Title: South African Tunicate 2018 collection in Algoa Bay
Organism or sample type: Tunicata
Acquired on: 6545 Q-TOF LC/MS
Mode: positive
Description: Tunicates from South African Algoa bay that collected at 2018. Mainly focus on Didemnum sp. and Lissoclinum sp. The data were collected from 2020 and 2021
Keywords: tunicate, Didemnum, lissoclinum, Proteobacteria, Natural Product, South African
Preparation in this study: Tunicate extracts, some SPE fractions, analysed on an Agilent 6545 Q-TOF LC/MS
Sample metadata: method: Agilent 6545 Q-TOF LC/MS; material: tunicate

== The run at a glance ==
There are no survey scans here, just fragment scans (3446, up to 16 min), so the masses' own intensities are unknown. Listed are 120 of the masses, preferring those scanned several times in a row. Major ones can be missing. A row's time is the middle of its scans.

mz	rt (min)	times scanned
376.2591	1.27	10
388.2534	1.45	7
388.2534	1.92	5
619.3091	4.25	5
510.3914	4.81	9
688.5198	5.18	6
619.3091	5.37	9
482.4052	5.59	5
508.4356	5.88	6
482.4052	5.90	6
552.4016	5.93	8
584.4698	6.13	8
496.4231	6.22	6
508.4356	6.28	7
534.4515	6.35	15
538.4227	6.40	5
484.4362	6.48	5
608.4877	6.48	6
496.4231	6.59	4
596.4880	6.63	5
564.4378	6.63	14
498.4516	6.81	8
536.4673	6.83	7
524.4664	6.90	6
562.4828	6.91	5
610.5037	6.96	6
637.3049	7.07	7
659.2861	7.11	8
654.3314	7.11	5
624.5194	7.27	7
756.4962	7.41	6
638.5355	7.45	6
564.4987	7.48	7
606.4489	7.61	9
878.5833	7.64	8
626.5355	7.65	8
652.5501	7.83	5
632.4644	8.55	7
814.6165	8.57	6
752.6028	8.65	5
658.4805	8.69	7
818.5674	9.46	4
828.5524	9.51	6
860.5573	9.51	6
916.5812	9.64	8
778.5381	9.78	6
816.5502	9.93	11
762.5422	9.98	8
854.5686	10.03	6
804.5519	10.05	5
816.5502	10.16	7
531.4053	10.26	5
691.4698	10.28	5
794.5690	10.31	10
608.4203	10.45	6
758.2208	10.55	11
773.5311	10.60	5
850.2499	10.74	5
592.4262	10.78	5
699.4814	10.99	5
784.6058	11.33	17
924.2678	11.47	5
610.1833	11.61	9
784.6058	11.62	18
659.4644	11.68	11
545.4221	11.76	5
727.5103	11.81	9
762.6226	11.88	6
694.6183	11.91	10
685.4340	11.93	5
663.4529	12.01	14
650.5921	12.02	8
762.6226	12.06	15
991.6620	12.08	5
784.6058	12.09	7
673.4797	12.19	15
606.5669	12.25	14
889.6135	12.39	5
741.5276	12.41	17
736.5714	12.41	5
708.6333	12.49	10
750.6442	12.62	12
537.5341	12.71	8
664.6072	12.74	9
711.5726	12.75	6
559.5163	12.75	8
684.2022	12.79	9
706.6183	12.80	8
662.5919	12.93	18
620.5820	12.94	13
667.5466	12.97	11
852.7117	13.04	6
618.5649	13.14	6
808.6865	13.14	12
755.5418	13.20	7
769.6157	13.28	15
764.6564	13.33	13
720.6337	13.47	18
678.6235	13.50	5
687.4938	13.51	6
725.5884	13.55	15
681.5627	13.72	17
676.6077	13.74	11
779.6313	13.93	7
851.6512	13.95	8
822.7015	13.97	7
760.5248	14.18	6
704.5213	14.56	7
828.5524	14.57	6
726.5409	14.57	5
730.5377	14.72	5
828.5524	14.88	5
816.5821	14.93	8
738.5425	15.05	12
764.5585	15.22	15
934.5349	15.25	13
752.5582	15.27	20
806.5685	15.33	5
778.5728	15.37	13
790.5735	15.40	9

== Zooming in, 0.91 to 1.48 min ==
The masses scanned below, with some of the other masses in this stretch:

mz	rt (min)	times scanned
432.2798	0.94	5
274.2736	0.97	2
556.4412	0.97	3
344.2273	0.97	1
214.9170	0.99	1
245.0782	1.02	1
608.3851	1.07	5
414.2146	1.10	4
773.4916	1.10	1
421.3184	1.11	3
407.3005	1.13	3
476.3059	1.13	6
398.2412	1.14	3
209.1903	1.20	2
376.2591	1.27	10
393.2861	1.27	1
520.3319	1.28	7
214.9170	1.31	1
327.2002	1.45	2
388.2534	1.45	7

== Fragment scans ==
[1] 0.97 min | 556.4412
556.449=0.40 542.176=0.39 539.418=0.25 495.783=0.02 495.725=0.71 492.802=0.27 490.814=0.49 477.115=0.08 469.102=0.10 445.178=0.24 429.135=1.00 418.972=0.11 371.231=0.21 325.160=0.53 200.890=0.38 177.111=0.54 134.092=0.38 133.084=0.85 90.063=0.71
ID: Composition C28H62NO9+; not identified further. Some main peaks are unassigned, so the spectrum may be mixed.

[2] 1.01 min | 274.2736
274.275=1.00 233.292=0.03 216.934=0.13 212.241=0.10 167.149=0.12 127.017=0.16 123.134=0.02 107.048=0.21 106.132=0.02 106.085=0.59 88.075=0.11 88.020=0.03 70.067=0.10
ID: Composition C16H36NO2+; not identified further.

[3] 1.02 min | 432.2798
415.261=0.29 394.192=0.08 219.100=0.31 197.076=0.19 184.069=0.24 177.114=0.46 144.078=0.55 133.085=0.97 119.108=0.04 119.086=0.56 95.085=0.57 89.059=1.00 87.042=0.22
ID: Ion formula probably C18H42NO10+. A better scan would help confirm this.
Annotated peaks: 177.114 = C11H15NO+•; 133.085 = C6H13O3+; 119.086 = C9H11+; 95.085 = C7H11+; 89.059 = C4H9O2+

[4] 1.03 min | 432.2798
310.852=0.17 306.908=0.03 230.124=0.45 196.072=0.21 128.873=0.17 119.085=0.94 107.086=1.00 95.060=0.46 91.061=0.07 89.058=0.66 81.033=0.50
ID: Ion formula probably C18H42NO10+. A better scan would help confirm this.
Annotated peaks: 196.072 = C10H12O4+•; 119.085 = C9H11+; 107.086 = C8H11+; 81.033 = C5H5O+

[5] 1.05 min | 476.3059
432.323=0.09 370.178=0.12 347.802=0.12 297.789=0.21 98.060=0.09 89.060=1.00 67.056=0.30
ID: [M+NH4]+ of C20H42O11, probably decaethylene glycol, OCCOCCOCCOCCOCCOCCOCCOCCOCCOCCO.
Annotated peaks: 89.060 = C4H9O2+ (*CCOCCO)
Possible structures for C20H42O11 [M+NH4]+ (probability): decaethylene glycol, OCCOCCOCCOCCOCCOCCOCCOCCOCCOCCO (0.83); other (0.17)

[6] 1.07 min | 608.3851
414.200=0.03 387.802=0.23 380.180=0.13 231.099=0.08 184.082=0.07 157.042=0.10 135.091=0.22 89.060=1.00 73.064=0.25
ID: [M+NH4]+ of C26H54O14, probably HO-PEG13-OH, OCCOCCOCCOCCOCCOCCOCCOCCOCCOCCOCCOCCOCCO. A better scan would help confirm this.
Annotated peaks: 89.060 = C4H9O2+ (*CCOCCO)
Possible structures for C26H54O14 [M+NH4]+ (probability): HO-PEG13-OH, OCCOCCOCCOCCOCCOCCOCCOCCOCCOCCOCCOCCOCCO (0.79); other (0.21)

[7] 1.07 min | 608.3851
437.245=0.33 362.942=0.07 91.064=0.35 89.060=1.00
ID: [M+NH4]+ of C26H54O14; best candidate, uncertain: HO-PEG13-OH, OCCOCCOCCOCCOCCOCCOCCOCCOCCOCCOCCOCCOCCO.
Annotated peaks: 89.060 = C4H9O2+
Possible structures for C26H54O14 [M+NH4]+ (probability): HO-PEG13-OH, OCCOCCOCCOCCOCCOCCOCCOCCOCCOCCOCCOCCOCCO (0.65); other (0.35)

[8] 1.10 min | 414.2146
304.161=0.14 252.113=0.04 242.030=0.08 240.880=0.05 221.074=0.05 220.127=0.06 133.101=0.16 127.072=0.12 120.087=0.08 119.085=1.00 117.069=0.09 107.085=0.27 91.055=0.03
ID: Fragments with one fitting formula: 133.101 C10H13+, 119.085 C9H11+, 107.085 C8H11+. No confident formula. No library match.

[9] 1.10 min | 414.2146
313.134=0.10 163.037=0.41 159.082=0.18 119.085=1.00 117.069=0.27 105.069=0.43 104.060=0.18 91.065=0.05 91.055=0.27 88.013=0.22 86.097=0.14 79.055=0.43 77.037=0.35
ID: Fragments with one fitting formula: 119.085 C9H11+, 105.069 C8H9+, 91.055 C7H7+, 86.097 C5H12N+. Often a marker: 91.055 (benzyl or tropylium); isomers are possible. No confident formula. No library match.

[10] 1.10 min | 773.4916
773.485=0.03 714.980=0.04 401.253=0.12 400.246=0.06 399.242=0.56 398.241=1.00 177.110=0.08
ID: Ion formula probably C42H66N6NaO6+.

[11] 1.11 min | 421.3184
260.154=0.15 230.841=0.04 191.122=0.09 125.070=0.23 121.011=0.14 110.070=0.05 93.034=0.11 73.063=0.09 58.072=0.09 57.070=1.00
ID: Fragments with one fitting formula: 93.034 C6H5O+, 57.070 C4H9+. No confident formula. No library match.

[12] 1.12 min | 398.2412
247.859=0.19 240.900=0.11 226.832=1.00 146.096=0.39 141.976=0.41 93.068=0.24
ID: Ion formula probably C21H33N3NaO3+. This ion alone may not settle the call. Some main peaks are unassigned, so the spectrum may be mixed.

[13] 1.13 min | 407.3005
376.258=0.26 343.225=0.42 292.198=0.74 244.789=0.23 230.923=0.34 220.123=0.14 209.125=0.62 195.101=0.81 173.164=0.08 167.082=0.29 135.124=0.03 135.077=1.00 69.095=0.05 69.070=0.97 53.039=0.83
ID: Neutral losses: CH5N to 376.258. Fragments with one fitting formula: 69.070 C5H9+, 53.039 C4H5+. No confident formula. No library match.

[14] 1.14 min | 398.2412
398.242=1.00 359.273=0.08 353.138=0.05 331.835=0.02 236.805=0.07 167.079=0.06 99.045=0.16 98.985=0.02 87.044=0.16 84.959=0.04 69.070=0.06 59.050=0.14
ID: Ion formula probably C21H33N3NaO3+. This ion alone may not settle the call.

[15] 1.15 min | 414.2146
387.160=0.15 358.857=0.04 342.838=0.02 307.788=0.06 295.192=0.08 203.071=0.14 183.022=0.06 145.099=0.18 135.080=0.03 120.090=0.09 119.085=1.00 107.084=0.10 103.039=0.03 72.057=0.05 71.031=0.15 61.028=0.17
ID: Fragments with one fitting formula: 119.085 C9H11+, 61.028 C2H5O2+. No confident formula. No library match.

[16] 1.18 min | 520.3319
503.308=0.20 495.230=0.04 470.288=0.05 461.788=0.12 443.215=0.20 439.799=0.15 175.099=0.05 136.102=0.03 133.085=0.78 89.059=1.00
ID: Ion formula probably C22H50NO12+. A better scan would help confirm this.

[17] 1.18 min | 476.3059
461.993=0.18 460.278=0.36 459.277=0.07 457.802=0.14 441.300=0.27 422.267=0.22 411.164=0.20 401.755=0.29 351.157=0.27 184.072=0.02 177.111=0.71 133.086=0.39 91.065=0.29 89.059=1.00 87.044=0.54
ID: [M+NH4]+ of C20H42O11, probably decaethylene glycol, OCCOCCOCCOCCOCCOCCOCCOCCOCCOCCO.
Annotated peaks: 177.111 = C8H17O4+ (*CCOCCOCCOCCO); 133.086 = C6H13O3+ (*CCOCCOCCO); 89.059 = C4H9O2+ (*CCOCCO); 87.044 = C4H7O2+
Possible structures for C20H42O11 [M+NH4]+ (probability): decaethylene glycol, OCCOCCOCCOCCOCCOCCOCCOCCOCCOCCO (0.87); other (0.13)

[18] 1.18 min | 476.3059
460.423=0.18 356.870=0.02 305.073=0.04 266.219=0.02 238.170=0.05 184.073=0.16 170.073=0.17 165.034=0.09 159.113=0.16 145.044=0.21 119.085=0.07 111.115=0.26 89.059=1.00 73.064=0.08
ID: [M+NH4]+ of C20H42O11, probably decaethylene glycol, OCCOCCOCCOCCOCCOCCOCCOCCOCCOCCO.
Annotated peaks: 170.073 = C12H10O+•; 119.085 = C9H11+; 89.059 = C4H9O2+ (*CCOCCO)
Possible structures for C20H42O11 [M+NH4]+ (probability): decaethylene glycol, OCCOCCOCCOCCOCCOCCOCCOCCOCCOCCO (0.83); other (0.17)

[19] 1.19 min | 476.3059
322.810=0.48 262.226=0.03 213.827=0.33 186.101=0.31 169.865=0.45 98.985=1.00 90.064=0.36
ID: Ion formula probably C20H46NO11+. A better scan would help confirm this. Some main peaks are unassigned, so the spectrum may be mixed.

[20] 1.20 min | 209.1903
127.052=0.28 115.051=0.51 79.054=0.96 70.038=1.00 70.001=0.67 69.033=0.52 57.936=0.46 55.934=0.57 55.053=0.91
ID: Ion formula probably C14H25O+. A better scan would help confirm this. Some main peaks are unassigned, so the spectrum may be mixed.

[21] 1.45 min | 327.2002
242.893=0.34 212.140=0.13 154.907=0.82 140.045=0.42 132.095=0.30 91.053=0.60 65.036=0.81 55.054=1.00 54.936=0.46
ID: Fragments with one fitting formula: 140.045 C5H6N3O2+, 55.054 C4H7+. No confident formula. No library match.

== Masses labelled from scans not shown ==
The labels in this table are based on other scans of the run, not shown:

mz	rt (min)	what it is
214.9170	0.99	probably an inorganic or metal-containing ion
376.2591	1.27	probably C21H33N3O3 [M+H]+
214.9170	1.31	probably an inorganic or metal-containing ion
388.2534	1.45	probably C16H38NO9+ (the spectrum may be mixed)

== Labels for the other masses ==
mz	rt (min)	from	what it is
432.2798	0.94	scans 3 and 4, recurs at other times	tentatively C18H42NO10+ (perhaps background, or a peak's tail)
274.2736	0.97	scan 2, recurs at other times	probably C16H36NO2+ (perhaps background, or a peak's tail)
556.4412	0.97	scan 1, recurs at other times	probably C28H62NO9+ (the spectrum may be mixed) (perhaps background, or a peak's tail)
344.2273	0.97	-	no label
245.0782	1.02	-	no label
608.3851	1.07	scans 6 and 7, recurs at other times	likely HO-PEG13-OH, C26H54O14 [M+NH4]+, usually a lab contaminant (perhaps background, or a peak's tail)
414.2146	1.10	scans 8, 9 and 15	no label
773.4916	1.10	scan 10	tentatively C42H66N6NaO6+
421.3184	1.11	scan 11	no label
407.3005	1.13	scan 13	no label
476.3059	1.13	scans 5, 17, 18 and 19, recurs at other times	likely decaethylene glycol, C20H42O11 [M+NH4]+, usually a lab contaminant (perhaps background, or a peak's tail)
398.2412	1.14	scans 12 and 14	tentatively C21H33N3NaO3+ (the spectrum may be mixed)
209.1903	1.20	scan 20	tentatively C14H25O+ (the spectrum may be mixed)
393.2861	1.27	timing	probably [M+NH4]+ of the molecule that gives 376.2591 (C21H33N3O3)
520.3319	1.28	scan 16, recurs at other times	tentatively C22H50NO12+ (perhaps background, or a peak's tail)
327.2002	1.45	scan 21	no label

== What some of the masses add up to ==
- At 1.27 min, 2 masses probably come from one molecule, C21H33N3O3: 376.2591 [M+H]+ and 393.2861 [M+NH4]+.